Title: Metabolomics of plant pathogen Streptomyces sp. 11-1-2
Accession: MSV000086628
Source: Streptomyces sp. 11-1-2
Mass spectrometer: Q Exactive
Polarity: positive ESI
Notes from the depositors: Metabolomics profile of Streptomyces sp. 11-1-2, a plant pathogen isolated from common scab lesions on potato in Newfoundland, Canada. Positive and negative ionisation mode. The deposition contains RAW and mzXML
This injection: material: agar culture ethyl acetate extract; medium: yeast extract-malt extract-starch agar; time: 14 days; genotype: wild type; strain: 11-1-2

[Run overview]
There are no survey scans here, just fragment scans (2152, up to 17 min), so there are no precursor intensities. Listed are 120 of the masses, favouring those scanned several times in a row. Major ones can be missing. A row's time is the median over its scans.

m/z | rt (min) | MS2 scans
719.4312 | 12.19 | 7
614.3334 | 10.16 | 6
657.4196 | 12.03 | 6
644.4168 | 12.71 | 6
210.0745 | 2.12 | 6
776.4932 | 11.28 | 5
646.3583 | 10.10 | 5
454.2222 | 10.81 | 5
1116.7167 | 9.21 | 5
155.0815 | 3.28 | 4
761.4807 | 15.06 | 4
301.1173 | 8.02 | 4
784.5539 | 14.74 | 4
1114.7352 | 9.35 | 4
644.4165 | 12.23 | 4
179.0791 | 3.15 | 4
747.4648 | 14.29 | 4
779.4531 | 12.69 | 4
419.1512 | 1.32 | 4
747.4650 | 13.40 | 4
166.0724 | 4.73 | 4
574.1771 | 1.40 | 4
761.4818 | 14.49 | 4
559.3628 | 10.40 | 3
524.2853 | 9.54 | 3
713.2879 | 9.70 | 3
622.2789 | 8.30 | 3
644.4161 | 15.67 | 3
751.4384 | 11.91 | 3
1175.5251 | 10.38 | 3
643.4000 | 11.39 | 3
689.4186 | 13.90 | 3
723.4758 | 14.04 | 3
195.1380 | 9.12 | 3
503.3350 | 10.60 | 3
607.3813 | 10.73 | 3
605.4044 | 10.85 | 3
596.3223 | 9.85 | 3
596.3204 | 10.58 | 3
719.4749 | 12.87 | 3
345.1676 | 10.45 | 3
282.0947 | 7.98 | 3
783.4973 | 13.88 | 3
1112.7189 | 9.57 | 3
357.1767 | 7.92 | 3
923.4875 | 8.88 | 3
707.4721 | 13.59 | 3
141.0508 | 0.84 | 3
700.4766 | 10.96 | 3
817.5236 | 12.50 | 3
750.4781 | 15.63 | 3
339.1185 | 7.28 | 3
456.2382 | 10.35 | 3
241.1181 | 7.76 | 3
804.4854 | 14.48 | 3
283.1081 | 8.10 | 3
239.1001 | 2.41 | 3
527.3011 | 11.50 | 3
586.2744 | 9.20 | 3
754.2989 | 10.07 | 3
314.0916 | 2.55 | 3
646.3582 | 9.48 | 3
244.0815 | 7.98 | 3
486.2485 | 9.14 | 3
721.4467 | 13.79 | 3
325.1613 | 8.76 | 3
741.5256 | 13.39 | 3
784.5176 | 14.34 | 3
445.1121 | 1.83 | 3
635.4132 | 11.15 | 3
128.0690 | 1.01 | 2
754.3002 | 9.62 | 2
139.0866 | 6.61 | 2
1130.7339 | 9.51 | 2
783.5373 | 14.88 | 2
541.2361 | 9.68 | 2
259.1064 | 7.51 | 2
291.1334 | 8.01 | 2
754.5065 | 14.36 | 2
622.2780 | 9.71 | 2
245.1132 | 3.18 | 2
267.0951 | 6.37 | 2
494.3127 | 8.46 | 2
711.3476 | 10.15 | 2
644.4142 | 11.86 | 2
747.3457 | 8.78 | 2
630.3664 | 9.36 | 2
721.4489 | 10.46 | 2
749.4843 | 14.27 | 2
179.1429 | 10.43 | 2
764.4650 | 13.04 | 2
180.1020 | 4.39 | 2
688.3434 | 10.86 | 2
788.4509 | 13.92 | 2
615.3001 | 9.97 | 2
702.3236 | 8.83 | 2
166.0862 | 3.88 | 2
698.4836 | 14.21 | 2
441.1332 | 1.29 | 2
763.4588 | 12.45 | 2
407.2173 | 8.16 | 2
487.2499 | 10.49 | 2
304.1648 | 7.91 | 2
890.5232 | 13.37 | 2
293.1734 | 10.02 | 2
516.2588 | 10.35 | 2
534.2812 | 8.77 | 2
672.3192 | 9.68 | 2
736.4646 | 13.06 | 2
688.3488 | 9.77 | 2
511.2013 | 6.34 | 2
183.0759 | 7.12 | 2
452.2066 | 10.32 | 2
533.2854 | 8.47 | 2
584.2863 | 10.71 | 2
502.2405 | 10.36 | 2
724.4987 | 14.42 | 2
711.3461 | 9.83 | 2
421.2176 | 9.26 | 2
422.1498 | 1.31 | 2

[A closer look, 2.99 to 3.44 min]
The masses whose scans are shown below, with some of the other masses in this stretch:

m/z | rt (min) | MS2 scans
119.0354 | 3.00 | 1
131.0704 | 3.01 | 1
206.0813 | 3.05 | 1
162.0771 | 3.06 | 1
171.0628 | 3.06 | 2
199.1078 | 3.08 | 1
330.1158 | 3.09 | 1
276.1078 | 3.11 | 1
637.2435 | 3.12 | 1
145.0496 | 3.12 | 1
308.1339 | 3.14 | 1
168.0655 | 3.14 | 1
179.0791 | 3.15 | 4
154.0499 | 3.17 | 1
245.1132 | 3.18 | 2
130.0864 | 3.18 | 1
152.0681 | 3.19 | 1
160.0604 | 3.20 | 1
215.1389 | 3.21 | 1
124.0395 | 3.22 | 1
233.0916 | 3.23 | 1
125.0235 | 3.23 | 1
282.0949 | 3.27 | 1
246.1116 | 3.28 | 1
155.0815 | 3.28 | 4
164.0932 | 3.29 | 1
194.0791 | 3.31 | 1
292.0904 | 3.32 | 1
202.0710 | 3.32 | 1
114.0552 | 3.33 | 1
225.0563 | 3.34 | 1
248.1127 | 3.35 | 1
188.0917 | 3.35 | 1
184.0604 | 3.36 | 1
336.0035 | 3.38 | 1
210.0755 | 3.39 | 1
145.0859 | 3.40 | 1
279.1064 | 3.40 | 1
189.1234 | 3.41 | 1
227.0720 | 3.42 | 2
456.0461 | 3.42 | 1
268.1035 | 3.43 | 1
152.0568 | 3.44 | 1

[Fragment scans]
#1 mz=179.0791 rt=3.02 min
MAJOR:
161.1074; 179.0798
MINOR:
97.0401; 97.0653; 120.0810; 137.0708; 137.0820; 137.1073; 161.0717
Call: Ion formula probably C7H12N2NaO2+. This ion alone may not settle the call.

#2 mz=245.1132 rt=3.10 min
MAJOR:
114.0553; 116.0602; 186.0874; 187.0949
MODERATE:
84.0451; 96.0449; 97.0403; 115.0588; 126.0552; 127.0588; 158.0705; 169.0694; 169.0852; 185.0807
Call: The ion is C10H17N2O5+. This scan alone may not settle the call.

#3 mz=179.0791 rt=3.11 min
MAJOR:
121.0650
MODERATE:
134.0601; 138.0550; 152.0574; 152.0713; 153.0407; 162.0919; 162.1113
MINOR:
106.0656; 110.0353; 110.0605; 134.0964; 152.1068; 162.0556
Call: The ion is C7H12N2NaO2+. This ion alone may not settle the call. Some main peaks are unassigned, so the spectrum may be mixed.

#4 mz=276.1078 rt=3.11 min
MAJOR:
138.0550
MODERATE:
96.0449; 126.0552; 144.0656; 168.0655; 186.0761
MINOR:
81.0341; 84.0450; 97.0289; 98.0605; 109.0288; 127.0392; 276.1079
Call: Likely N-Acetylmuramic Acid, CC(=O)NC1C(O)OC(CO)C(O)C1OC(C)C(=O)O or a close isomer (C11H19NO8, [M+H-H2O]+).
Peaks: 84.0450 C4H6NO+ | 96.0449 C5H6NO+ | 98.0605 C5H8NO+ | 126.0552 C6H8NO2+ | 138.0550 C7H8NO2+ | 144.0656 C6H10NO3+ | 168.0655 C8H10NO3+ | 186.0761 C8H12NO4+ (loss of C3H6O3) | 276.1079 C11H18NO7+ precursor
Candidates, with the chance of each: N-Acetylmuramic Acid, CC(=O)NC1C(O)OC(CO)C(O)C1OC(C)C(=O)O as [M+H-H2O]+ 0.44 | CC(O)=NC1C2OCC(O2)C(O)C1OC(C)C(=O)O as [M+H]+ 0.13 | none of these 0.43

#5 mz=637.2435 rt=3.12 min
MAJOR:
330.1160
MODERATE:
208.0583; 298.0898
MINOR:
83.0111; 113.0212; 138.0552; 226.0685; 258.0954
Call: The ion is C24H42N2NaO16+.
Peaks: 83.0111 C2H4NaO2+ | 113.0212 C3H6NaO3+ | 208.0583 C8H11NNaO4+ | 226.0685 C8H13NNaO5+ | 258.0954 C9H17NNaO6+ | 298.0898 C11H17NNaO7+ | 330.1160 C12H21NNaO8+

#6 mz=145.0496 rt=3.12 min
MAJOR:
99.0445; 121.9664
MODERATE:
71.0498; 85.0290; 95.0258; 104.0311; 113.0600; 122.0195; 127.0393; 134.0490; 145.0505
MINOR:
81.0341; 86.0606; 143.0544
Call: The ion is C6H9O4+. Some main peaks are unassigned, so the spectrum may be mixed.

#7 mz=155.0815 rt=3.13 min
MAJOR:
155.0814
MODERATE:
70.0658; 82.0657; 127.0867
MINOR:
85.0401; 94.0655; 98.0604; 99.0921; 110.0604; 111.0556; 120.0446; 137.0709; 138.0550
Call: Cyclo-prolylglycine, O=C1NCC(=O)N2CCCC12 or a close isomer (C7H10N2O2, [M+H]+). Class: Carboxylic acids and derivatives.
Peaks: 70.0658 C4H8N+ (loss of C3H3NO2) | 82.0657 C5H8N+ (loss of C2H3NO2) | 85.0401 C3H5N2O+ (loss of C4H6O) | 98.0604 C5H8NO+ (loss of C2H3NO) | 99.0921 C5H11N2+ (loss of C2O2) | 120.0446 C7H6NO+ (loss of H2O + NH3) | 127.0867 C6H11N2O+ (loss of CO) | 137.0709 C7H9N2O+ (loss of H2O) | 155.0814 C7H11N2O2+ precursor

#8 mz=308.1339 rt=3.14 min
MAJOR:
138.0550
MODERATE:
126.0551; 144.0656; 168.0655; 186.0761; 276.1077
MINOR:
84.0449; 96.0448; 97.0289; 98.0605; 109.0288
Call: Tentatively COC1OC(CO)C(O)C(OC(C)C(=O)O)C1NC(C)=O or a related isomer (C12H21NO8, [M+H]+).
Peaks: 84.0449 C4H6NO+ | 96.0448 C5H6NO+ | 98.0605 C5H8NO+ | 126.0551 C6H8NO2+ | 138.0550 C7H8NO2+ | 144.0656 C6H10NO3+ | 168.0655 C8H10NO3+ | 186.0761 C8H12NO4+ | 276.1077 C11H18NO7+ (loss of CH4O)
Candidates for C12H21NO8 [M+H]+, with the chance of each: COC1OC(CO)C(O)C(OC(C)C(=O)O)C1NC(C)=O 0.44 | none of these 0.56

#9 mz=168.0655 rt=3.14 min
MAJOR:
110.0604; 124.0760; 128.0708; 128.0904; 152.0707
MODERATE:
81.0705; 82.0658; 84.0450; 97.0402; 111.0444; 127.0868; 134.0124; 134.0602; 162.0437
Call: The ion is C8H10NO3+.
Peaks: 81.0705 C6H9+ (loss of C2HNO3) | 82.0658 C5H8N+ (loss of C3H2O3) | 84.0450 C4H6NO+ (loss of C4H4O2) | 110.0604 C6H8NO+ (loss of C2H2O2) | 111.0444 C6H7O2+ (loss of C2H3NO) | 124.0760 C7H10NO+ (loss of CO2)

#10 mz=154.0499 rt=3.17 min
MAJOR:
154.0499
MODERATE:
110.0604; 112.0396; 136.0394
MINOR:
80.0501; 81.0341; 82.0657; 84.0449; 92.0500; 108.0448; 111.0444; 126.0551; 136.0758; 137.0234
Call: Level 3: C7H7NO3 | [M+H]+ | 3-amino-5-hydroxybenzoic acid or isomer | Nc1cc(O)cc(C(=O)O)c1.
Peaks: 80.0501 C5H6N+ (loss of C2H2O3) | 81.0341 C5H5O+ (loss of C2H3NO2) | 82.0657 C5H8N+ (loss of C2O3) | 92.0500 C6H6N+ (loss of CH2O3) | 108.0448 C6H6NO+ (loss of CH2O2) | 110.0604 C6H8NO+ (loss of CO2) | 111.0444 C6H7O2+ (loss of HNCO) | 126.0551 C6H8NO2+ (loss of CO) | 136.0394 C7H6NO2+ (loss of H2O) | 137.0234 C7H5O3+ (loss of NH3) | 154.0499 C7H8NO3+ precursor

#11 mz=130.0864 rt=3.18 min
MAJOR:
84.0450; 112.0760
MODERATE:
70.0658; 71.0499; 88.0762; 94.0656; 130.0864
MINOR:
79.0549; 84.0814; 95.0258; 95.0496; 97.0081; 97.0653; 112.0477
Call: The ion is C6H12NO2+.
Peaks: 70.0658 C4H8N+ (loss of C2H4O2) | 71.0499 C4H7O+ (loss of C2H5NO) | 84.0450 C4H6NO+ (loss of C2H6O) | 84.0814 C5H10N+ (loss of CH2O2) | 88.0762 C4H10NO+ (loss of C2H2O) | 94.0656 C6H8N+ (loss of 2 H2O) | 95.0496 C6H7O+ (loss of H2O + NH3) | 112.0760 C6H10NO+ (loss of H2O) | 130.0864 C6H12NO2+ precursor
Candidates for C6H11NO2 [M+H]+, with the chance of each: vigabatrin, C=CC(N)CCC(=O)O 0.16 | 5-hydroxy-3-iminohexan-2-one, CC(=O)C(=N)CC(C)O 0.05 | none of these 0.79

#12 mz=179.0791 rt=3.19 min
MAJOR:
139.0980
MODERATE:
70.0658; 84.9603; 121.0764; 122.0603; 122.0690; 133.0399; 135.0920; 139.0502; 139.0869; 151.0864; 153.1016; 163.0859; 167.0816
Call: By mass alone: 139.0869 C7H11N2O+.

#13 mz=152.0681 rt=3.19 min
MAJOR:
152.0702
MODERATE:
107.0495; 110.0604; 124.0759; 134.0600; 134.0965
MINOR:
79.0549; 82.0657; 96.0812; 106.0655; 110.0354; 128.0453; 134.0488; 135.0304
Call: By mass alone: 110.0604 C6H8NO+, 110.0354 C4H4N3O+, 96.0812 C6H10N+, 82.0657 C5H8N+.

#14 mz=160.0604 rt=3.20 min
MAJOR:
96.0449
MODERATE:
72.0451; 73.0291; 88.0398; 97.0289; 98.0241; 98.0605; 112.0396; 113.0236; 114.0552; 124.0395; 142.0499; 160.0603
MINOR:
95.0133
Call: The ion is C6H10NO4+.
Peaks: 72.0451 C3H6NO+ (loss of C3H4O3) | 73.0291 C3H5O2+ (loss of C3H5NO2) | 88.0398 C3H6NO2+ (loss of C3H4O2) | 95.0133 C5H3O2+ | 96.0449 C5H6NO+ (loss of CH2O2 + H2O) | 97.0289 C5H5O2+ (loss of CH5NO2) | 98.0241 C4H4NO2+ (loss of C2H6O2) | 98.0605 C5H8NO+ (loss of CH2O3) | 112.0396 C5H6NO2+ (loss of CH4O2) | 113.0236 C5H5O3+ (loss of CH5NO) | 114.0552 C5H8NO2+ (loss of CH2O2) | 124.0395 C6H6NO2+ (loss of 2 H2O) | 142.0499 C6H8NO3+ (loss of H2O) | 160.0603 C6H10NO4+ precursor

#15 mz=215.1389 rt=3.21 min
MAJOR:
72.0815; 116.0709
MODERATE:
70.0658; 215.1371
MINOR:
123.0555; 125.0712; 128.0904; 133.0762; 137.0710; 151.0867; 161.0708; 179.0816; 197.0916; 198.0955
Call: Ion C10H19N2O3+, likely [M+H]+ of C10H18N2O3; structure open. Class: Carboxylic acids and derivatives.
Peaks: 70.0658 C4H8N+ | 72.0815 C4H10N+ | 116.0709 C5H10NO2+ (loss of C5H9NO) | 125.0712 C6H9N2O+ (loss of C4H10O2) | 133.0762 C8H9N2+ | 137.0710 C7H9N2O+ | 151.0867 C8H11N2O+ | 215.1371 C10H19N2O3+ precursor

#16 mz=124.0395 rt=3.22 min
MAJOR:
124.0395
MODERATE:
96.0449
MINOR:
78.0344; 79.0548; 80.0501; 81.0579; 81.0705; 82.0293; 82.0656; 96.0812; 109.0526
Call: Tentatively nicotinic acid, O=C(O)c1cccnc1 or a related isomer (C6H5NO2, [M+H]+).
Peaks: 78.0344 C5H4N+ (loss of CH2O2) | 80.0501 C5H6N+ (loss of CO2) | 96.0449 C5H6NO+ (loss of CO) | 124.0395 C6H6NO2+ precursor
Candidates for C6H5NO2 [M+H]+, with the chance of each: nicotinic acid, O=C(O)c1cccnc1 0.32 | none of these 0.68

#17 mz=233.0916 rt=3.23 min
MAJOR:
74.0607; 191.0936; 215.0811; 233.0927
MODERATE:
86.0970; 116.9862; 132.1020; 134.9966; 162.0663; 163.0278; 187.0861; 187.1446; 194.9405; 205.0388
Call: Ion formula probably C12H13N2O3+. This spectrum alone may not be enough to confirm it.

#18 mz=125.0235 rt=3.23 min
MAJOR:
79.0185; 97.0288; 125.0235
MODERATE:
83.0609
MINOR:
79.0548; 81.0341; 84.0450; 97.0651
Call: Ion formula probably C6H5O3+.
Peaks: 79.0185 C5H3O+ (loss of CH2O2) | 97.0288 C5H5O2+ (loss of CO) | 125.0235 C6H5O3+ precursor

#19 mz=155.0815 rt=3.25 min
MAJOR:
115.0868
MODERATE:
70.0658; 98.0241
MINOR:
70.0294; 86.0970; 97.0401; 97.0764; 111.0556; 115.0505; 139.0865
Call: The ion is C7H11N2O2+.
Peaks: 70.0658 C4H8N+ (loss of C3H3NO2) | 97.0401 C4H5N2O+ (loss of C3H6O) | 98.0241 C4H4NO2+ (loss of C3H7N) | 115.0505 C4H7N2O2+ (loss of C3H4)

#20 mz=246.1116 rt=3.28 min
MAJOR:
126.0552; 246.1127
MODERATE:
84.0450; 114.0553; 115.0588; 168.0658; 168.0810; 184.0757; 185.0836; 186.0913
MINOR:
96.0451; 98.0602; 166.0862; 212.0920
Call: Precursor loses C2H4O2 to 186.0913, C6H6 to 168.0658. By mass alone: 168.0658 C8H10NO3+, 126.0552 C6H8NO2+, 114.0553 C5H8NO2+, 98.0602 C5H8NO+, 84.0450 C4H6NO+. Possible markers: 84.0450 (glutamate or glutamine fragment).

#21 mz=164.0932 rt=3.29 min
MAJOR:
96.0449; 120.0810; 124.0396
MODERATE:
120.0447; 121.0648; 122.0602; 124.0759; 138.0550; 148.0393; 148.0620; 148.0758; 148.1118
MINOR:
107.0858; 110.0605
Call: By mass alone: 148.0620 C6H6N5+, 124.0759 C7H10NO+, 122.0602 C7H8NO+, 121.0648 C8H9O+, 120.0810 C8H10N+, 110.0605 C6H8NO+, 107.0858 C8H11+, 96.0449 C5H6NO+. Possible markers: 120.0810 (phenylalanine immonium).

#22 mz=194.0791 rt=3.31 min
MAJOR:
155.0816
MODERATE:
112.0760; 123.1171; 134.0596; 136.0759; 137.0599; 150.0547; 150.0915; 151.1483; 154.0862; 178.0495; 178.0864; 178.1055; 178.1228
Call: Ion formula probably C8H13NNaO3+. This ion alone may not settle the call. Some main peaks are unassigned, so the spectrum may be mixed.

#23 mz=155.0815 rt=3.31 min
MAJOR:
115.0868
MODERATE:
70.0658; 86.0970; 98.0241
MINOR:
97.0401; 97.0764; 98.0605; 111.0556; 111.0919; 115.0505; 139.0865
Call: The ion is C7H11N2O2+.
Peaks: 70.0658 C4H8N+ (loss of C3H3NO2) | 97.0401 C4H5N2O+ (loss of C3H6O) | 98.0241 C4H4NO2+ (loss of C3H7N)

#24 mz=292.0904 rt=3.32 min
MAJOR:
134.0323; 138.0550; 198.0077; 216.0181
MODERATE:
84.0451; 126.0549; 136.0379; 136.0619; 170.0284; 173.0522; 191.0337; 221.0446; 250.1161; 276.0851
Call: By mass alone: 138.0550 C7H8NO2+, 136.0619 C5H6N5+, 126.0549 C6H8NO2+. Possible markers: 136.0619 (protonated adenine).

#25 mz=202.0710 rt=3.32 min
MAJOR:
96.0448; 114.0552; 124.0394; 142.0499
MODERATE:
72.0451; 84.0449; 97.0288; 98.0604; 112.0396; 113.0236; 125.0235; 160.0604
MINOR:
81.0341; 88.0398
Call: The ion is C8H12NO5+.
Peaks: 72.0451 C3H6NO+ | 81.0341 C5H5O+ | 84.0449 C4H6NO+ | 88.0398 C3H6NO2+ | 96.0448 C5H6NO+ | 97.0288 C5H5O2+ | 98.0604 C5H8NO+ | 112.0396 C5H6NO2+ (loss of C3H6O3) | 113.0236 C5H5O3+ (loss of C3H7NO2) | 114.0552 C5H8NO2+ (loss of C3H4O3) | 124.0394 C6H6NO2+ (loss of C2H6O3) | 125.0235 C6H5O3+ (loss of C2H7NO2) | 142.0499 C6H8NO3+ (loss of C2H4O2) | 160.0604 C6H10NO4+ (loss of C2H2O)
Candidates, with the chance of each: CC(=O)NC1C(=O)OC(CO)C(O)C1O as [M+H-H2O]+ 0.17 | CC(=O)NC1=CC(O)C(CO)OC1=O as [M+H]+ 0.12 | CC(=O)NC1C2OCC(O2)C2OC12O as [M+H]+ 0.05 | none of these 0.66

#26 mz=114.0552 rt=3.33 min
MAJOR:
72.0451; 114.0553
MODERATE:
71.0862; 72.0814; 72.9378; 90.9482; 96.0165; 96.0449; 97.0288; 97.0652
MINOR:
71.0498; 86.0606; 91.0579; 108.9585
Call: Ion C5H8NO2+, likely [M+H]+ of C5H7NO2; structure open.

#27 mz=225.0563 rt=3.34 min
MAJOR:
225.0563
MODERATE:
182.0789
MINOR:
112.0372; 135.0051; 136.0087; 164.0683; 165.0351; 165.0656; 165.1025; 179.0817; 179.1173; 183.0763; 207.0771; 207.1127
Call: Precursor loses C2H4O2 to 165.0351.

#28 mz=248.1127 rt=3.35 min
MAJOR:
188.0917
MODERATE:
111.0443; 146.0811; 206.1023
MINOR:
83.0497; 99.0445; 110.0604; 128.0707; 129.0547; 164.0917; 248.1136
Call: The ion is C10H18NO6+.
Peaks: 83.0497 C5H7O+ | 110.0604 C6H8NO+ | 111.0443 C6H7O2+ | 129.0547 C6H9O3+ | 146.0811 C6H12NO3+ | 164.0917 C6H14NO4+ (loss of C4H4O2) | 188.0917 C8H14NO4+ (loss of C2H4O2) | 206.1023 C8H16NO5+ (loss of C2H2O) | 248.1136 C10H18NO6+ precursor
Candidates, with the chance of each: CC(=O)N(C(C)=O)C(CO)C(O)C(O)C(O)CO as [M+H-H2O]+ 0.17 | [3-acetyloxy-2-(acetyloxymethyl)-2-aminopropyl] acetate, CC(=O)OCC(N)(COC(C)=O)COC(C)=O as [M+H]+ 0.11 | [5-acetamido-3-hydroxy-2-(hydroxymethyl)oxan-4-yl] acetate, CC(=O)NC1COC(CO)C(O)C1OC(C)=O as [M+H]+ 0.08 | CC(=O)OCC1OCC(N)C(O)C1OC(C)=O as [M+H]+ 0.06 | none of these 0.58

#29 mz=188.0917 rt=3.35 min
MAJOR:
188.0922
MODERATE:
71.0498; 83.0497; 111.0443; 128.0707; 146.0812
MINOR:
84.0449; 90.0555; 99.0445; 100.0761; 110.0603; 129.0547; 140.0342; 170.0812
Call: The ion is C8H14NO4+.
Peaks: 71.0498 C4H7O+ | 83.0497 C5H7O+ | 84.0449 C4H6NO+ | 90.0555 C3H8NO2+ (loss of C5H6O2) | 99.0445 C5H7O2+ (loss of C3H7NO2) | 100.0761 C5H10NO+ (loss of C3H4O3) | 110.0603 C6H8NO+ (loss of C2H6O3) | 111.0443 C6H7O2+ (loss of C2H7NO2) | 128.0707 C6H10NO2+ (loss of C2H4O2) | 129.0547 C6H9O3+ (loss of C2H5NO) | 140.0342 C6H6NO3+ | 146.0812 C6H12NO3+ (loss of C2H2O) | 170.0812 C8H12NO3+ (loss of H2O) | 188.0922 C8H14NO4+ precursor

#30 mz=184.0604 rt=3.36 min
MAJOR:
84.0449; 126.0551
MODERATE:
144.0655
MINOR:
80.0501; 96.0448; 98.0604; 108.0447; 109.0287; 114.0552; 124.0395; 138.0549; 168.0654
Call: The ion is C8H10NO4+.
Peaks: 84.0449 C4H6NO+ | 96.0448 C5H6NO+ (loss of C3H4O3) | 98.0604 C5H8NO+ (loss of C3H2O3) | 109.0287 C6H5O2+ (loss of C2H5NO2) | 124.0395 C6H6NO2+ (loss of C2H4O2) | 126.0551 C6H8NO2+ (loss of C2H2O2) | 138.0549 C7H8NO2+ (loss of CH2O2)

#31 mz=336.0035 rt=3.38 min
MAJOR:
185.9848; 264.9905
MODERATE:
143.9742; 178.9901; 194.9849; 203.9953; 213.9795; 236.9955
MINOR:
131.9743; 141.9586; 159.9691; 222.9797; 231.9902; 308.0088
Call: Probably not a sample metabolite as such: iron adduct ion, FeC12H12N2O6+.

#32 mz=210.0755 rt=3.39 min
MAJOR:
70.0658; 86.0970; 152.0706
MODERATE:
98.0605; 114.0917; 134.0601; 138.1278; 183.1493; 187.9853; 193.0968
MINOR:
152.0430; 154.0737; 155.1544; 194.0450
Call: By mass alone: 152.0706 C8H10NO2+, 114.0917 C6H12NO+, 98.0605 C5H8NO+, 86.0970 C5H12N+. Possible markers: 86.0970 (leucine or isoleucine immonium).

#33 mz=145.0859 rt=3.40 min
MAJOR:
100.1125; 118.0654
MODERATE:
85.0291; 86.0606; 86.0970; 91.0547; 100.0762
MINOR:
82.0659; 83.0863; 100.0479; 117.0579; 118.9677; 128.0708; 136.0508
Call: Precursor loses 3 H2O to 91.0547. By mass alone: 100.0762 C5H10NO+, 86.0606 C4H8NO+.

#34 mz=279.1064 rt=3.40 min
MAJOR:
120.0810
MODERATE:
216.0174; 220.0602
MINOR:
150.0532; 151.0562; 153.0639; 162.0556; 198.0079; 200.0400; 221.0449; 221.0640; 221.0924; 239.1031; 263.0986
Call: Ion formula probably C10H16N4NaO4+. This ion alone may not settle the call.
Peaks: 120.0810 C8H10N+ | 150.0532 C6H9NNaO2+ | 153.0639 C5H10N2NaO2+ | 162.0556 C9H8NO2+ | 221.0640 C7H10N4NaO3+ (loss of C3H6O)

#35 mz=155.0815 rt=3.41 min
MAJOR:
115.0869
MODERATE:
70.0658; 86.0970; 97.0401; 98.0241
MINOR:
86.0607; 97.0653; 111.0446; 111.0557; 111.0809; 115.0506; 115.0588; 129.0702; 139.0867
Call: The ion is C7H11N2O2+.
Peaks: 70.0658 C4H8N+ (loss of C3H3NO2) | 86.0607 C4H8NO+ (loss of C3H3NO) | 97.0401 C4H5N2O+ (loss of C3H6O) | 97.0653 C6H9O+ (loss of CH2N2O) | 98.0241 C4H4NO2+ (loss of C3H7N) | 111.0446 C6H7O2+ (loss of CH4N2) | 111.0557 C5H7N2O+ (loss of C2H4O) | 115.0506 C4H7N2O2+ (loss of C3H4)

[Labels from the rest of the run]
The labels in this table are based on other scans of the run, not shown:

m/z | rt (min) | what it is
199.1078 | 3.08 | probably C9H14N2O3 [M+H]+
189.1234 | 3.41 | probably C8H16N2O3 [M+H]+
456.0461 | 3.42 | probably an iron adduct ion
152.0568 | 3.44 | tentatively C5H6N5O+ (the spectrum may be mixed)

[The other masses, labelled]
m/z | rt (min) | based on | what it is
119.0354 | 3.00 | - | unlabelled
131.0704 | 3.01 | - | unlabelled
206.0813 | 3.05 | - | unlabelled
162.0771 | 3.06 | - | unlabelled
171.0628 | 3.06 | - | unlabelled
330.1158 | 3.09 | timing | probably [M+Na]+ of the molecule that gives 308.1339 (tentatively COC1OC(CO)C(O)C(OC(C)C(=O)O)C1NC(C)=O or an isomer)
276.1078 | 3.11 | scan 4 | likely N-Acetylmuramic Acid or an isomer, C11H19NO8 [M+H-H2O]+
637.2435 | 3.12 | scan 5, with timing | probably [2M+Na]+ of the molecule that gives 308.1339 (tentatively COC1OC(CO)C(O)C(OC(C)C(=O)O)C1NC(C)=O or an isomer)
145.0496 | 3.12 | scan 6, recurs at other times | probably C6H9O4+ (the spectrum may be mixed) (perhaps background, or a peak's tail)
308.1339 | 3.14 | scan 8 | tentatively COC1OC(CO)C(O)C(OC(C)C(=O)O)C1NC(C)=O or an isomer, C12H21NO8 [M+H]+
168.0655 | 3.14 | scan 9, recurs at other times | C8H10NO3+ (perhaps background, or a peak's tail)
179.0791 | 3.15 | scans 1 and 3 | tentatively C7H12N2NaO2+
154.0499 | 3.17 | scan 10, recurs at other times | tentatively 3-amino-5-hydroxybenzoic acid or an isomer, C7H7NO3 [M+H]+ (perhaps background, or a peak's tail)
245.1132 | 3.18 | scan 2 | probably C10H17N2O5+
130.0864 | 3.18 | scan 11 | C6H12NO2+
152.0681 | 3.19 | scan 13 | unlabelled
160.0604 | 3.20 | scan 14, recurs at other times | C6H10NO4+ (perhaps background, or a peak's tail)
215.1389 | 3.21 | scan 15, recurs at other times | probably C10H18N2O3 [M+H]+ (perhaps background, or a peak's tail)
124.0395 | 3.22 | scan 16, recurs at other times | tentatively nicotinic acid or an isomer, C6H5NO2 [M+H]+ (perhaps background, or a peak's tail)
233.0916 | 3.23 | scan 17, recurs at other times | tentatively C12H13N2O3+ (perhaps background, or a peak's tail)
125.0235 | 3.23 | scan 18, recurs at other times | tentatively C6H5O3+ (perhaps background, or a peak's tail)
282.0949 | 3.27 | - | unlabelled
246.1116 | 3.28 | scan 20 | unlabelled
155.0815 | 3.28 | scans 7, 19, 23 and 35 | Cyclo-prolylglycine or an isomer, C7H10N2O2 [M+H]+
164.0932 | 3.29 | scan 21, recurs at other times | unlabelled (perhaps background, or a peak's tail)
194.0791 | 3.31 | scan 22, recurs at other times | tentatively C8H13NNaO3+ (the spectrum may be mixed) (perhaps background, or a peak's tail)
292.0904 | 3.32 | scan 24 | unlabelled
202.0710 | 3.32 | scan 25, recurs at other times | C8H12NO5+ (perhaps background, or a peak's tail)
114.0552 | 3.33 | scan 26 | probably C5H7NO2 [M+H]+
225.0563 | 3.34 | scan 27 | unlabelled
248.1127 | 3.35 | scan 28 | C10H18NO6+
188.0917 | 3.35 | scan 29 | C8H14NO4+
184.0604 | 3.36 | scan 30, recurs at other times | C8H10NO4+ (perhaps background, or a peak's tail)
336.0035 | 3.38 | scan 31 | probably an iron adduct ion
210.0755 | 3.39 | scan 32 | unlabelled
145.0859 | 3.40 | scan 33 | unlabelled
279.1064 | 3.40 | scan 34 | tentatively C10H16N4NaO4+
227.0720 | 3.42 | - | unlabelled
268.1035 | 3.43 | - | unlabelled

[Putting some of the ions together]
- At 3.14 min, 3 masses probably come from one molecule, tentatively COC1OC(CO)C(O)C(OC(C)C(=O)O)C1NC(C)=O or an isomer (C12H21NO8): 308.1339 [M+H]+, 330.1158 [M+Na]+ and 637.2435 [2M+Na]+.